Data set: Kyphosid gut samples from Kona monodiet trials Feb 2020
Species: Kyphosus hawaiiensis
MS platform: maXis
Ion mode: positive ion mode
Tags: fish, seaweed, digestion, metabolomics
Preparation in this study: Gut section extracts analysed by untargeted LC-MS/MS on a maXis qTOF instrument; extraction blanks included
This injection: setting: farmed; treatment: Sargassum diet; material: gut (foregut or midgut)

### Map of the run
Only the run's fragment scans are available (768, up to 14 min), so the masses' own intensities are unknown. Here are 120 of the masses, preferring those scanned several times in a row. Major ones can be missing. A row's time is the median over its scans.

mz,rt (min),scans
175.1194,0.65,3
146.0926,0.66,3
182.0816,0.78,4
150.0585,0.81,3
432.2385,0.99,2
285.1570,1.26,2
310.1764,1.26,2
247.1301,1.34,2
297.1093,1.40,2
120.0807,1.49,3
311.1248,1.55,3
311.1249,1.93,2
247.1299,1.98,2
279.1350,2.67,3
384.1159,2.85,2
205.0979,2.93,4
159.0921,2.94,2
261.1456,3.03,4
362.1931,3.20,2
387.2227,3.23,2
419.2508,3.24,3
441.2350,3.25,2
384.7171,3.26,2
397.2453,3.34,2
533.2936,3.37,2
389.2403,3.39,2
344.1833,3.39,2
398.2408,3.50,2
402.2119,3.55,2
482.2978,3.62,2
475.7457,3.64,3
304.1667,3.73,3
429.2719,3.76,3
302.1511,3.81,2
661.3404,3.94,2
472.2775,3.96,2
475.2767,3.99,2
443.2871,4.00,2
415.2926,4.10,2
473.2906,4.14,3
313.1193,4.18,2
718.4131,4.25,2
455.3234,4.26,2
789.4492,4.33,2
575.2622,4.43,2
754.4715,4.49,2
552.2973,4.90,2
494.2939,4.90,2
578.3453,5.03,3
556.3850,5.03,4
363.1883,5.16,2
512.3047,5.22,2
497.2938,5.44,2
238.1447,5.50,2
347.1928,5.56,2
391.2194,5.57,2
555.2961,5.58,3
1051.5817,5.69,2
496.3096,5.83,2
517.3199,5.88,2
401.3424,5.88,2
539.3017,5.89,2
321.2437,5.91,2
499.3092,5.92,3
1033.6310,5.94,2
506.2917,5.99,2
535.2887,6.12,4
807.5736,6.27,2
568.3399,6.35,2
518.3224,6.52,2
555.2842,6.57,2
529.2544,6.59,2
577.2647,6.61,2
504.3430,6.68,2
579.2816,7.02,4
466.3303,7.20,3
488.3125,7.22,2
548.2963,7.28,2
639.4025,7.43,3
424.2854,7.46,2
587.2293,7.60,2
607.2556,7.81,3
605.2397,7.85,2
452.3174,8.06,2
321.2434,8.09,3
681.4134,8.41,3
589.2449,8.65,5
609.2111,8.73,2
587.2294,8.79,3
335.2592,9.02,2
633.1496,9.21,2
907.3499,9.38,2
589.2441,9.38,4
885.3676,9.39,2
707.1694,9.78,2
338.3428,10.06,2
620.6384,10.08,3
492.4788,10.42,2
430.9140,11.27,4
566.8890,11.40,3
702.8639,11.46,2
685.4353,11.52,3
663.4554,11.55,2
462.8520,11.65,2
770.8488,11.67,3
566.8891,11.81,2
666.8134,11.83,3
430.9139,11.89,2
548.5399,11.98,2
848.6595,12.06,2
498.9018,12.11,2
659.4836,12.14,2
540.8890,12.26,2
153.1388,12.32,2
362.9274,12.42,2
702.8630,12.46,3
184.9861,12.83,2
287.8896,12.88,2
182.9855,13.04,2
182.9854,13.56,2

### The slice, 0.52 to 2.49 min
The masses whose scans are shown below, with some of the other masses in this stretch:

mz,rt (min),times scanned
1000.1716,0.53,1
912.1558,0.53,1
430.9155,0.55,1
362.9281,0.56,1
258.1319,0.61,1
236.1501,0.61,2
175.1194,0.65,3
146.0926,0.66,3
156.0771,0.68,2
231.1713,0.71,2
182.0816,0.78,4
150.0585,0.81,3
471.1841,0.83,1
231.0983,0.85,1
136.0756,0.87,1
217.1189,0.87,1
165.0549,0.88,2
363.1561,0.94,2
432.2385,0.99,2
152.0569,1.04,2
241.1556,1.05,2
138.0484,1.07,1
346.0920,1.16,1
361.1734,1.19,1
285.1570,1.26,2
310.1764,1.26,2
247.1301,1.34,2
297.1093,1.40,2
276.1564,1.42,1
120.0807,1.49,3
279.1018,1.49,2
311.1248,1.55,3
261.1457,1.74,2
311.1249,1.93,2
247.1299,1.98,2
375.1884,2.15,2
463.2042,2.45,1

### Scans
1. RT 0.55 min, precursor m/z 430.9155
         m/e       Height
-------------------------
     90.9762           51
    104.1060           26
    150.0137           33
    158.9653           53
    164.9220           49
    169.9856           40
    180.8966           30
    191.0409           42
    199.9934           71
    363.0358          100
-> Likely salt cluster ion. This scan alone may not settle the call. Estimated probability 0.65.

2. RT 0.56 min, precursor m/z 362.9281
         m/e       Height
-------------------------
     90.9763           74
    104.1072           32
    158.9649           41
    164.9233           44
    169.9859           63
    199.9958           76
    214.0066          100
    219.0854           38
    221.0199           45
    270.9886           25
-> Likely salt cluster ion. This scan alone may not settle the call. Estimated probability 0.92.

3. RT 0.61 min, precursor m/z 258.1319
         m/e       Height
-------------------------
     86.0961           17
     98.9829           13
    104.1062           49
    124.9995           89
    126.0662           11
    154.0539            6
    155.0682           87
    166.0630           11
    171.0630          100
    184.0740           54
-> Fragments with one fitting formula: 104.1062 C5H14NO+, 86.0961 C5H12N+.

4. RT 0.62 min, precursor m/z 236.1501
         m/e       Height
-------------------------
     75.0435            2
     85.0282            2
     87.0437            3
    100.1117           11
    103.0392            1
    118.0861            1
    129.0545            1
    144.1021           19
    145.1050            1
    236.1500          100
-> Tentative composition C10H22NO5+. Estimated probability 0.53.
Annotated peaks: 75.0435 C3H7O2+ (C7H15NO3 lost); 85.0282 C4H5O2+; 87.0437 C4H7O2+ (C6H15NO3 lost); 100.1117 C6H14N+ (C4H8O5 lost); 103.0392 C4H7O3+ (C6H15NO2 lost); 118.0861 C5H12NO2+ (C5H10O3 lost); 129.0545 C6H9O3+; 144.1021 C7H14NO2+ (C3H8O3 lost); 236.1500 C10H22NO5+ precursor

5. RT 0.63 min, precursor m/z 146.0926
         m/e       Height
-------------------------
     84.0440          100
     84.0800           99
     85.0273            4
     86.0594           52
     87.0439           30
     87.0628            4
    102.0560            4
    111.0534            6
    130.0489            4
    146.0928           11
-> Ion C5H12N3O2+, likely [M+H]+ of C5H11N3O2; structure open. Estimated probability 0.94.
Annotated peaks: 84.0440 C4H6NO+ (CH6N2O lost); 86.0594 C4H8NO+ (CH4N2O lost); 87.0439 C4H7O2+ (CH5N3 lost); 146.0928 C5H12N3O2+ precursor
Chance of each structure for C5H11N3O2 [M+H]+: 27% 4-guanidinobutanoic acid, NC(N)=NCCCC(=O)O; 73% not listed

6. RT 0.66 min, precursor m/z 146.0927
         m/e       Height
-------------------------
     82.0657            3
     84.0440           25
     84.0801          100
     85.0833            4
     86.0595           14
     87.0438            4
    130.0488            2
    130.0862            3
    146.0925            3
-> Ion formula C5H12N3O2+; adduct and structure open. This scan alone may not settle the call.

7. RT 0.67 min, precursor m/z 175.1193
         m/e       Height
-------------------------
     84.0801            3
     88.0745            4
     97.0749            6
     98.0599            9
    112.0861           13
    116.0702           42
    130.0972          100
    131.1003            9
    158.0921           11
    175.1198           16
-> [M+H]+ of C6H14N4O2, probably Arginine, NC(N)=NCCCC(N)C(=O)O. Estimated probability 0.90.
Annotated peaks: 98.0599 C5H8NO+ (CH7N3O lost); 112.0861 C5H10N3+ (CH5NO2 lost); 116.0702 C5H10NO2+ (piece *CCCC(N)C(=O)O); 130.0972 C5H12N3O+ (CH3NO lost); 158.0921 C6H12N3O2+ (NH3 lost); 175.1198 C6H15N4O2+ precursor
Chance of each structure for C6H14N4O2 [M+H]+: 90% Arginine, NC(N)=NCCCC(N)C(=O)O; 10% not listed

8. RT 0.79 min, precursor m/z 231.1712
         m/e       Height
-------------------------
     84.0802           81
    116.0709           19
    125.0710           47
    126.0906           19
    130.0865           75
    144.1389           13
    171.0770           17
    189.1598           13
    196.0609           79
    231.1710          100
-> Tentative composition C11H23N2O3+. Estimated probability 0.51.
Annotated peaks: 84.0802 C5H10N+ (C6H13NO3 lost); 116.0709 C5H10NO2+ (C6H13NO lost); 125.0710 C6H9N2O+; 126.0906 C7H12NO+ (C4H11NO2 lost); 130.0865 C6H12NO2+ (C5H11NO lost); 144.1389 C8H18NO+ (C3H5NO2 lost); 189.1598 C9H21N2O2+ (C2H2O lost); 231.1710 C11H23N2O3+ precursor
Chance of each structure for C11H23N2O3 [M]+: 45% (5-acetamido-5-carboxypentyl)-trimethylazanium, CC(=O)NC(CCCC[N+](C)(C)C)C(=O)O; 55% not listed

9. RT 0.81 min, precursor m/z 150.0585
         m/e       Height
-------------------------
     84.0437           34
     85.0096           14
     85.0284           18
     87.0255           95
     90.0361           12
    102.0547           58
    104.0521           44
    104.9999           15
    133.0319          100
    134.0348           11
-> [M+H]+ of C5H11NO2S; best candidate, uncertain: Methionine, CSCCC(N)C(=O)O. Estimated probability 0.62. Class: Carboxylic acids and derivatives.
Annotated peaks: 84.0437 C4H6NO+; 85.0284 C4H5O2+; 87.0255 C4H7S+ (CH5NO2 lost); 102.0547 C4H8NO2+ (CH4S lost); 104.0521 C4H10NS+ (CH2O2 lost); 104.9999 C3H5O2S+ (C2H7N lost); 133.0319 C5H9O2S+ (NH3 lost)
Chance of each structure for C5H11NO2S [M+H]+: 62% Methionine, CSCCC(N)C(=O)O; 38% not listed

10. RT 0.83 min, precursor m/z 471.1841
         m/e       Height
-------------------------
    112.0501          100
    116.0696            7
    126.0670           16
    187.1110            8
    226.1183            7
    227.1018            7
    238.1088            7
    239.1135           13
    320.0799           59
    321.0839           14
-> Fragments with one fitting formula: 116.0696 C5H10NO2+, 112.0501 C4H6N3O+.

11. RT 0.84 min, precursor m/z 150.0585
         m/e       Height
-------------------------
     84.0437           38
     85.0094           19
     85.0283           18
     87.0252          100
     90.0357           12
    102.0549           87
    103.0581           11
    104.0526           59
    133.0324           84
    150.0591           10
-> Ion formula C5H12NO2S+; adduct and structure open. Estimated probability 1.00.
Annotated peaks: 84.0437 C4H6NO+; 85.0283 C4H5O2+; 102.0549 C4H8NO2+ (CH4S lost); 104.0526 C4H10NS+ (CH2O2 lost); 133.0324 C5H9O2S+ (NH3 lost); 150.0591 C5H12NO2S+ precursor

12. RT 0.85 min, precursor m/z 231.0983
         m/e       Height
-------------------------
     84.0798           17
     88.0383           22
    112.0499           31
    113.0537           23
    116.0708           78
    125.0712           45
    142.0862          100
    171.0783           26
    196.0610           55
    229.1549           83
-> Tentatively Aspartyl-proline, NC(CC(=O)O)C(=O)N1CCCC1C(=O)O or a related isomer (C9H14N2O5, [M+H]+). Estimated probability 0.60.
Annotated peaks: 84.0798 C5H10N+ (C4H5NO5 lost); 116.0708 C5H10NO2+ (C4H5NO3 lost); 125.0712 C6H9N2O+ (C3H6O4 lost); 142.0862 C7H12NO2+ (C2H3NO3 lost); 196.0610 C9H10NO4+ (H2O + NH3 lost)

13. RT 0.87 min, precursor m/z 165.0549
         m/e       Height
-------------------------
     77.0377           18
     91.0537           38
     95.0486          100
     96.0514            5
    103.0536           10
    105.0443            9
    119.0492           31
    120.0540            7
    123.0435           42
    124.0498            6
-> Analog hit: Tropic acid | O=C(O)C(CO)c1ccccc1 | [M+H-H2O]+ | delta +15.9949 | +O. 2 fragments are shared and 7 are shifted. That gives C9H9O3+. Treat the relationship as a lead only.
Annotated peaks: 77.0377 C6H5+ (C3H4O3 lost); 91.0537 C7H7+ (C2H2O3 lost); 95.0486 C6H7O+ (C3H2O2 lost); 103.0536 C8H7+ (CH2O3 lost); 119.0492 C8H7O+ (CH2O2 lost); 123.0435 C7H7O2+ (C2H2O lost)

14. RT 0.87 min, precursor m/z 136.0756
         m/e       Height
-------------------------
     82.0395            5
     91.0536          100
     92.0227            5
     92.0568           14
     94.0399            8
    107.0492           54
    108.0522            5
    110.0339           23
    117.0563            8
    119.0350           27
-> Ion formula C8H10NO+; adduct and structure open. Possibly formed in the source. Estimated probability 0.98.
Annotated peaks: 91.0536 C7H7+ (CH3NO lost); 107.0492 C7H7O+ (CH3N lost)

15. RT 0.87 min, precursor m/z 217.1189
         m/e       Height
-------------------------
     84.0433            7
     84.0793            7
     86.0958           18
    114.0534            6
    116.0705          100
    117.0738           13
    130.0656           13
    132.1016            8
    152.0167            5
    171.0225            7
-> Ion C9H17N2O4+, likely [M+H]+ of C9H16N2O4; structure open. Estimated probability 0.76. Class: Carboxylic acids and derivatives.
Annotated peaks: 86.0958 C5H12N+ (C4H5NO4 lost); 116.0705 C5H10NO2+ (C4H7NO2 lost); 132.1016 C6H14NO2+ (C3H3NO2 lost)

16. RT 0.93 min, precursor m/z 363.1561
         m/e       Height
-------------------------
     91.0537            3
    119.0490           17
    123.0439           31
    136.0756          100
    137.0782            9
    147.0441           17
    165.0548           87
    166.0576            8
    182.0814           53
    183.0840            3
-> Ion formula C18H23N2O6+; adduct and structure open. Estimated probability 1.00.
Annotated peaks: 119.0490 C8H7O+; 123.0439 C7H7O2+; 136.0756 C8H10NO+; 147.0441 C9H7O2+; 165.0548 C9H9O3+ (C9H14N2O3 lost); 182.0814 C9H12NO3+ (C9H11NO3 lost)

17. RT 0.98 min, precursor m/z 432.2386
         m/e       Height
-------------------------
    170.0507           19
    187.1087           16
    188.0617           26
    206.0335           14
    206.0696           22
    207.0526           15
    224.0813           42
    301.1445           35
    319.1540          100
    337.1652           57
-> Unassigned.

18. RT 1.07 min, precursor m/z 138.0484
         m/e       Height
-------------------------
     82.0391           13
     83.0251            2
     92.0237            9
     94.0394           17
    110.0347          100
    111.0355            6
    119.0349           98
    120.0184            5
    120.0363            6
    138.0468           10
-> No annotation.

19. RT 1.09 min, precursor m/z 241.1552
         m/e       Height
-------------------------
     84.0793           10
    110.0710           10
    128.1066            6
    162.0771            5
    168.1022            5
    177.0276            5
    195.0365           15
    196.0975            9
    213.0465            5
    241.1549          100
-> Ion formula C12H21N2O3+; adduct and structure open. This scan alone may not settle the call.

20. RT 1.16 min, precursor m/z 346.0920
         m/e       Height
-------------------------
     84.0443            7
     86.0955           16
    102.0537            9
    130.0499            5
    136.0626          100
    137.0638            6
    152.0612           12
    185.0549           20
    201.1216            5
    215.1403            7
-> Ion C11H17N5O6P+, likely [M+H]+ of C11H16N5O6P; structure open. This scan alone may not settle the call. Estimated probability 0.74.
Annotated peaks: 84.0443 C4H6NO+; 86.0955 C5H12N+; 130.0499 C5H8NO3+
Chance of each structure for C11H16N5O6P [M+H]+: 13% COC1CC(n2cnc3c(N)ncnc32)OC1COP(=O)(O)O; 10% COP(=O)(O)OCC1OC(n2cnc3c(N)ncnc32)CC1O; 77% not listed

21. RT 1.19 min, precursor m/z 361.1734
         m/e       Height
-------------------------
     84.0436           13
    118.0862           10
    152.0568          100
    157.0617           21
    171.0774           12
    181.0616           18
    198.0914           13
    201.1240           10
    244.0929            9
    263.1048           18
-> Tentative composition C14H25N4O7+. This scan alone may not settle the call.

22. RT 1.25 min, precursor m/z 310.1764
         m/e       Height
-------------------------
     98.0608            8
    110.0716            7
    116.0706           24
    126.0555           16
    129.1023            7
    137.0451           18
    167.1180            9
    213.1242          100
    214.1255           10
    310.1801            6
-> Tentatively Pro-Pro-Pro, O=C(O)C1CCCN1C(=O)C1CCCN1C(=O)C1CCCN1 or a related isomer (C15H23N3O4, [M+H]+). Estimated probability 0.67.
Annotated peaks: 98.0608 C5H8NO+; 110.0716 C5H8N3+; 116.0706 C5H10NO2+ (C10H14N2O2 lost); 126.0555 C6H8NO2+ (C9H16N2O2 lost); 129.1023 C6H13N2O+ (C9H11NO3 lost); 167.1180 C9H15N2O+ (C6H9NO3 lost); 213.1242 C10H17N2O3+ (C5H7NO lost)

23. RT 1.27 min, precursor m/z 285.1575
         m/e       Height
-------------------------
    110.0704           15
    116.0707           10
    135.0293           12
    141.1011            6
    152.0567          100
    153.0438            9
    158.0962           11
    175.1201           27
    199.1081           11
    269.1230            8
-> Fragments with one fitting formula: 158.0962 C11H12N+, 116.0707 C5H10NO2+, 110.0704 C5H8N3+.

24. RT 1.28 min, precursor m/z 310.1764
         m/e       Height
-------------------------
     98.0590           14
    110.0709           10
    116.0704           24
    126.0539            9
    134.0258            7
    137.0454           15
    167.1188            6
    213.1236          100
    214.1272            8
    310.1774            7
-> Tentatively Pro-Pro-Pro, O=C(O)C1CCCN1C(=O)C1CCCN1C(=O)C1CCCN1 or a related isomer (C15H23N3O4, [M+H]+). Estimated probability 0.61.
Annotated peaks: 98.0590 C5H8NO+; 110.0709 C5H8N3+; 116.0704 C5H10NO2+ (C10H14N2O2 lost); 167.1188 C9H15N2O+ (C6H9NO3 lost); 213.1236 C10H17N2O3+ (C5H7NO lost); 310.1774 C15H24N3O4+ precursor

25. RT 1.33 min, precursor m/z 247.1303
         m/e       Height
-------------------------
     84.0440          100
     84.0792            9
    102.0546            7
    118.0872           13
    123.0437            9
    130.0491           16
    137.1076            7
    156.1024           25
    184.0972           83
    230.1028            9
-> [M+H]+ of C10H18N2O5; best candidate, uncertain: gamma-glutamylvaline, CC(C)C(NC(=O)CCC(N)C(=O)O)C(=O)O. Estimated probability 0.55. Class: Carboxylic acids and derivatives.
Annotated peaks: 84.0440 C4H6NO+ (C6H13NO4 lost); 102.0546 C4H8NO2+ (C6H11NO3 lost); 118.0872 C5H12NO2+ (C5H7NO3 lost); 123.0437 C7H7O2+; 130.0491 C5H8NO3+ (C5H11NO2 lost); 137.1076 C8H13N2+ (C2H6O5 lost); 156.1024 C8H14NO2+ (C2H5NO3 lost); 184.0972 C9H14NO3+ (CH5NO2 lost); 230.1028 C10H16NO5+ (NH3 lost)
Chance of each structure for C10H18N2O5 [M+H]+: 55% gamma-glutamylvaline, CC(C)C(NC(=O)CCC(N)C(=O)O)C(=O)O; 4% 2-amino-5-[[(1S)-1-carboxybutyl]amino]-5-oxopentanoic acid, CCCC(NC(=O)CCC(N)C(=O)O)C(=O)O; 3% H-glu-val-oh, CC(C)C(NC(=O)C(N)CCC(=O)O)C(=O)O; 38% not listed

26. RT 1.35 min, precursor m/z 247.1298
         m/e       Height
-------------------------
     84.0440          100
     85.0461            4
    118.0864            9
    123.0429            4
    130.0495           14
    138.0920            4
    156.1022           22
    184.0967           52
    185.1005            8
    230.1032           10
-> [M+H]+ of C10H18N2O5; best candidate, uncertain: gamma-glutamylvaline, CC(C)C(NC(=O)CCC(N)C(=O)O)C(=O)O. Estimated probability 0.55.
Annotated peaks: 84.0440 C4H6NO+ (C6H13NO4 lost); 118.0864 C5H12NO2+ (C5H7NO3 lost); 130.0495 C5H8NO3+ (C5H11NO2 lost); 138.0920 C8H12NO+ (C2H7NO4 lost); 156.1022 C8H14NO2+ (C2H5NO3 lost); 184.0967 C9H14NO3+ (CH5NO2 lost); 230.1032 C10H16NO5+ (NH3 lost)
Chance of each structure for C10H18N2O5 [M+H]+: 55% gamma-glutamylvaline, CC(C)C(NC(=O)CCC(N)C(=O)O)C(=O)O; 4% 2-amino-5-[[(1S)-1-carboxybutyl]amino]-5-oxopentanoic acid, CCCC(NC(=O)CCC(N)C(=O)O)C(=O)O; 3% H-glu-val-oh, CC(C)C(NC(=O)C(N)CCC(=O)O)C(=O)O; 38% not listed

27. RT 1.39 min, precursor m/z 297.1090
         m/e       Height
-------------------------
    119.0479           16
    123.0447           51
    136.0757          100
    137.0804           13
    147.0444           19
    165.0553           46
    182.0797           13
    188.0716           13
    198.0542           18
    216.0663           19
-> [M+H]+ of C13H16N2O6; probably Aspartyltyrosine, NC(CC(=O)O)C(=O)NC(Cc1ccc(O)cc1)C(=O)O or a near isomer. Estimated probability 0.70.
Annotated peaks: 123.0447 C7H7O2+ (C6H10N2O4 lost); 136.0757 C8H10NO+ (C5H7NO5 lost); 147.0444 C9H7O2+ (C4H10N2O4 lost); 165.0553 C9H9O3+ (C4H8N2O3 lost); 188.0716 C11H10NO2+ (C2H7NO4 lost); 198.0542 C12H8NO2+; 216.0663 C12H10NO3+

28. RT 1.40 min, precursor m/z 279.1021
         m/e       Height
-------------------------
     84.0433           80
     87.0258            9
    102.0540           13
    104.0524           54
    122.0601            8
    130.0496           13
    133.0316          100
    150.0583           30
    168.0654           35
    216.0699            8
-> [M+H]+ of C10H18N2O5S, probably gamma-Glutamylmethionine, CSCCC(NC(=O)CCC(N)C(=O)O)C(=O)O. Estimated probability 0.78. Class: Carboxylic acids and derivatives.
Annotated peaks: 87.0258 C4H7S+ (C6H12N2O5 lost); 102.0540 C4H8NO2+ (piece *CCC(N)C(=O)O); 104.0524 C4H10NS+ (C6H9NO5 lost); 122.0601 C7H8NO+; 130.0496 C5H8NO3+ (piece *C(=O)CCC(N)C(=O)O); 133.0316 C5H9O2S+ (piece *C(CCSC)C(=O)O); 150.0583 C5H12NO2S+ (piece *NC(CCSC)C(=O)O); 168.0654 C8H10NO3+; 216.0699 C9H14NO3S+ (CH5NO2 lost)
Chance of each structure for C10H18N2O5S [M+H]+: 78% gamma-Glutamylmethionine, CSCCC(NC(=O)CCC(N)C(=O)O)C(=O)O; 22% not listed

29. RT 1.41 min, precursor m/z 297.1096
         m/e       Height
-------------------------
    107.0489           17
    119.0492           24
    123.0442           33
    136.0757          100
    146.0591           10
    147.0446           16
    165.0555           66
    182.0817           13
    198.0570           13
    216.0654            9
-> [M+H]+ of C13H16N2O6; probably Aspartyltyrosine, NC(CC(=O)O)C(=O)NC(Cc1ccc(O)cc1)C(=O)O or a near isomer. Estimated probability 0.70.
Annotated peaks: 107.0489 C7H7O+ (C6H10N2O5 lost); 119.0492 C8H7O+ (C5H10N2O5 lost); 123.0442 C7H7O2+ (C6H10N2O4 lost); 136.0757 C8H10NO+ (C5H7NO5 lost); 146.0591 C9H8NO+ (C4H9NO5 lost); 147.0446 C9H7O2+ (C4H10N2O4 lost); 165.0555 C9H9O3+ (C4H8N2O3 lost); 182.0817 C9H12NO3+ (C4H5NO3 lost); 216.0654 C12H10NO3+

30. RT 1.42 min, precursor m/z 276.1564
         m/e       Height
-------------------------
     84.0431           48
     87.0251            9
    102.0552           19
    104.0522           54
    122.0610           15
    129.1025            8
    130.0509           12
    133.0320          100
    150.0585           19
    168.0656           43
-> Fragments with one fitting formula: 129.1025 C6H13N2O+, 102.0552 C4H8NO2+.

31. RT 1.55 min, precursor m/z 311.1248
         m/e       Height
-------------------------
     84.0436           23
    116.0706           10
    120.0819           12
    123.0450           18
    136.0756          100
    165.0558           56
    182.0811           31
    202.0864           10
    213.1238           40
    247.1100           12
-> [M+H]+ of C14H18N2O6, probably Glutamyltyrosine, NC(CCC(=O)NC(Cc1ccc(O)cc1)C(=O)O)C(=O)O. Estimated probability 0.85.
Annotated peaks: 84.0436 C4H6NO+; 116.0706 C5H10NO2+ (C9H9NO4 lost); 123.0450 C7H7O2+ (C7H12N2O4 lost); 136.0756 C8H10NO+ tyrosine immonium; 182.0811 C9H12NO3+ (piece *NC(Cc1ccc(O)cc1)C(=O)O); 202.0864 C12H12NO2+ (C2H7NO4 lost); 213.1238 C10H17N2O3+ (C4H2O3 lost)
Chance of each structure for C14H18N2O6 [M+H]+: 85% Glutamyltyrosine, NC(CCC(=O)NC(Cc1ccc(O)cc1)C(=O)O)C(=O)O; 15% not listed

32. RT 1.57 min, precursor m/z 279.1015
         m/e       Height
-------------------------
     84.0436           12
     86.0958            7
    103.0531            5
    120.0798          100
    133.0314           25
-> [M+H]+ of C10H18N2O5S; best candidate, uncertain: gamma-Glutamylmethionine, CSCCC(NC(=O)CCC(N)C(=O)O)C(=O)O. Estimated probability 0.70. Class: Carboxylic acids and derivatives. This scan alone may not settle the call.
Annotated peaks: 84.0436 C4H6NO+ (C6H13NO4S lost); 86.0958 C5H12N+ (C5H7NO5S lost); 120.0798 C8H10N+; 133.0314 C5H9O2S+ (C5H10N2O3 lost)
Chance of each structure for C10H18N2O5S [M+H]+: 70% gamma-Glutamylmethionine, CSCCC(NC(=O)CCC(N)C(=O)O)C(=O)O; 30% not listed

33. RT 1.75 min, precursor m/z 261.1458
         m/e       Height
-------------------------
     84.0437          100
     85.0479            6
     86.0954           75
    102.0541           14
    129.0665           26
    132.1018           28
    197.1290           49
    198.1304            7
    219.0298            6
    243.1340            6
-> Ion C11H21N2O5+, likely [M+H]+ of C11H20N2O5; structure open. Estimated probability 0.97.
Annotated peaks: 84.0437 C4H6NO+ (C7H15NO4 lost); 86.0954 C5H12N+ (C6H9NO5 lost); 102.0541 C4H8NO2+ (C7H13NO3 lost); 129.0665 C5H9N2O2+ (C6H12O3 lost); 132.1018 C6H14NO2+ (C5H7NO3 lost); 197.1290 C10H17N2O2+ (CH2O2 + H2O lost); 243.1340 C11H19N2O4+ (H2O lost)
Chance of each structure for C11H20N2O5 [M+H]+: 43% glutamylisoleucine, CCC(C)C(NC(=O)C(N)CCC(=O)O)C(=O)O; 3% Glu-Leu, CC(C)CC(NC(=O)C(N)CCC(=O)O)C(=O)O; 3% gamma-Glu-Ile, CCC(C)C(NC(=O)CCC(N)C(=O)O)C(=O)O; 51% not listed

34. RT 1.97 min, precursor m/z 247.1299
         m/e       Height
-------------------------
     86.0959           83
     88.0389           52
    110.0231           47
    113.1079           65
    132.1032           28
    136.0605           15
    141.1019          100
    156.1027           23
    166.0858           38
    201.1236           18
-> [M+H]+ of C10H18N2O5. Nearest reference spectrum aspartylleucine, O=C(NC(CC(C)C)C(=O)O)C(N)CC(=O)O; the fit is partial, so an isomer is as likely.
Annotated peaks: 86.0959 C5H12N+ (C5H7NO5 lost); 88.0389 C3H6NO2+ (C7H13NO3 lost); 110.0231 C5H4NO2+; 113.1079 C6H13N2+ (C4H6O5 lost); 141.1019 C7H13N2O+ (C3H6O4 lost); 156.1027 C8H14NO2+ (C2H5NO3 lost); 166.0858 C9H12NO2+; 201.1236 C9H17N2O3+ (CH2O2 lost)

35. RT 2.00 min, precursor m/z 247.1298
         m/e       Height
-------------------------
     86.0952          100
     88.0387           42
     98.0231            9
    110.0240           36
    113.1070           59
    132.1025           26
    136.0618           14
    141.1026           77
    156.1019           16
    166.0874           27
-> Tentatively aspartylleucine, CC(C)CC(NC(=O)C(N)CC(=O)O)C(=O)O or a related isomer (C10H18N2O5, [M+H]+). Estimated probability 0.63. Class: Carboxylic acids and derivatives.
Annotated peaks: 88.0387 C3H6NO2+ (C7H13NO3 lost); 98.0231 C4H4NO2+ (C6H15NO3 lost); 110.0240 C5H4NO2+; 113.1070 C6H13N2+ (C4H6O5 lost); 132.1025 C6H14NO2+ (C4H5NO3 lost); 141.1026 C7H13N2O+ (C3H6O4 lost); 156.1019 C8H14NO2+ (C2H5NO3 lost)

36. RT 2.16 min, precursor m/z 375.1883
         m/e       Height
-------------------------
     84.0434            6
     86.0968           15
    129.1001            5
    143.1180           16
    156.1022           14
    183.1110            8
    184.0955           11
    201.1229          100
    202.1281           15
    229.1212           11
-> Ion C15H27N4O7+, likely [M+H]+ of C15H26N4O7; structure open. Estimated probability 0.97.
Annotated peaks: 86.0968 C5H12N+; 143.1180 C7H15N2O+; 156.1022 C8H14NO2+; 184.0955 C7H12N4O2+•; 201.1229 C9H17N2O3+ (C6H10N2O4 lost); 229.1212 C13H15N3O+•
Chance of each structure for C15H26N4O7 [M+H]+: 7% Asp-Ile-Gln, CCC(C)C(NC(=O)C(N)CC(=O)O)C(=O)NC(CCC(N)=O)C(=O)O; 3% Asp-Leu-Gln, CC(C)CC(NC(=O)C(N)CC(=O)O)C(=O)NC(CCC(N)=O)C(=O)O; 90% not listed

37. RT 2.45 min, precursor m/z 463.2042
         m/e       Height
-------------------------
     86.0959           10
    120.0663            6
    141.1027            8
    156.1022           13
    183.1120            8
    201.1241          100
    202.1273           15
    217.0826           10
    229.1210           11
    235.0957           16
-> Ion C18H31N4O10+, likely [M+H]+ of C18H30N4O10; structure open. Estimated probability 0.99. Class: Polypeptides.
Annotated peaks: 86.0959 C5H12N+; 120.0663 C4H10NO3+; 141.1027 C7H13N2O+; 156.1022 C8H14NO2+; 183.1120 C9H15N2O2+; 201.1241 C9H17N2O3+; 217.0826 C8H13N2O5+; 235.0957 C13H15O4+
Chance of each structure for C18H30N4O10 [M+H]+: 7% Asp-Leu-Thr-Asp, CC(C)CC(NC(=O)C(N)CC(=O)O)C(=O)NC(C(=O)NC(CC(=O)O)C(=O)O)C(C)O; 3% CC(C)CC(NC(=O)C(N)CC(=O)O)C(=O)NC(CC(=O)O)C(=O)NC(C(=O)O)C(C)O (in silico); 3% CCC(C)C(NC(=O)C(N)CC(=O)O)C(=O)NC(CC(=O)O)C(=O)NC(C(=O)O)C(C)O (in silico); 87% not listed

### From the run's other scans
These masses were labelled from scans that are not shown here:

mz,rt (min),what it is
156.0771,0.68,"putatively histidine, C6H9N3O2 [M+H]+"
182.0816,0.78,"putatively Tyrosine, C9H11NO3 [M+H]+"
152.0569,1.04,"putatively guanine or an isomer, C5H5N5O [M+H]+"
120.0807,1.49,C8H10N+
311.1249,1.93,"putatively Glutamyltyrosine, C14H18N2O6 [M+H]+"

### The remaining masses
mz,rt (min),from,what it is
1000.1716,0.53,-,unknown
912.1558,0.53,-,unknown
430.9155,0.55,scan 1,probably a salt cluster ion
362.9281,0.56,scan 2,probably a salt cluster ion
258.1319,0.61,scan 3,unknown
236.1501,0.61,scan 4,tentatively C10H22NO5+
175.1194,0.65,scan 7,"likely Arginine, C6H14N4O2 [M+H]+"
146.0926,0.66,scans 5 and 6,probably C5H11N3O2 [M+H]+
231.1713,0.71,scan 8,tentatively C11H23N2O3+
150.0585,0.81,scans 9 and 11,"tentatively Methionine, C5H11NO2S [M+H]+"
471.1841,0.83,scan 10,unknown
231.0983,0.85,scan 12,"tentatively Aspartyl-proline or an isomer, C9H14N2O5 [M+H]+"
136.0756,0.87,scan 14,probably C8H10NO+
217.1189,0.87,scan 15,probably C9H16N2O4 [M+H]+
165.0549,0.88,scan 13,C9H9O3+
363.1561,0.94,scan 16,C18H23N2O6+
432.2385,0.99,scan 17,unknown
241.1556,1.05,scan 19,probably C12H21N2O3+
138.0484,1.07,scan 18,unknown
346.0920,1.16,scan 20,probably C11H16N5O6P [M+H]+
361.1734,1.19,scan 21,tentatively C14H25N4O7+
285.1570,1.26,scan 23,unknown
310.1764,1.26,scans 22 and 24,"tentatively Pro-Pro-Pro or an isomer, C15H23N3O4 [M+H]+"
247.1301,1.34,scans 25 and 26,"tentatively gamma-glutamylvaline, C10H18N2O5 [M+H]+"
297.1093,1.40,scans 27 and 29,"likely Aspartyltyrosine or an isomer, C13H16N2O6 [M+H]+"
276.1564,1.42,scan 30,unknown
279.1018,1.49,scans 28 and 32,"likely gamma-Glutamylmethionine, C10H18N2O5S [M+H]+"
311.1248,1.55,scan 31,"likely Glutamyltyrosine, C14H18N2O6 [M+H]+"
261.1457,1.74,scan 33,probably C11H20N2O5 [M+H]+
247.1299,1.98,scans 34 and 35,"tentatively aspartylleucine or an isomer, C10H18N2O5 [M+H]+"
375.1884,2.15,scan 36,probably C15H26N4O7 [M+H]+
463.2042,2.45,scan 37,probably C18H30N4O10 [M+H]+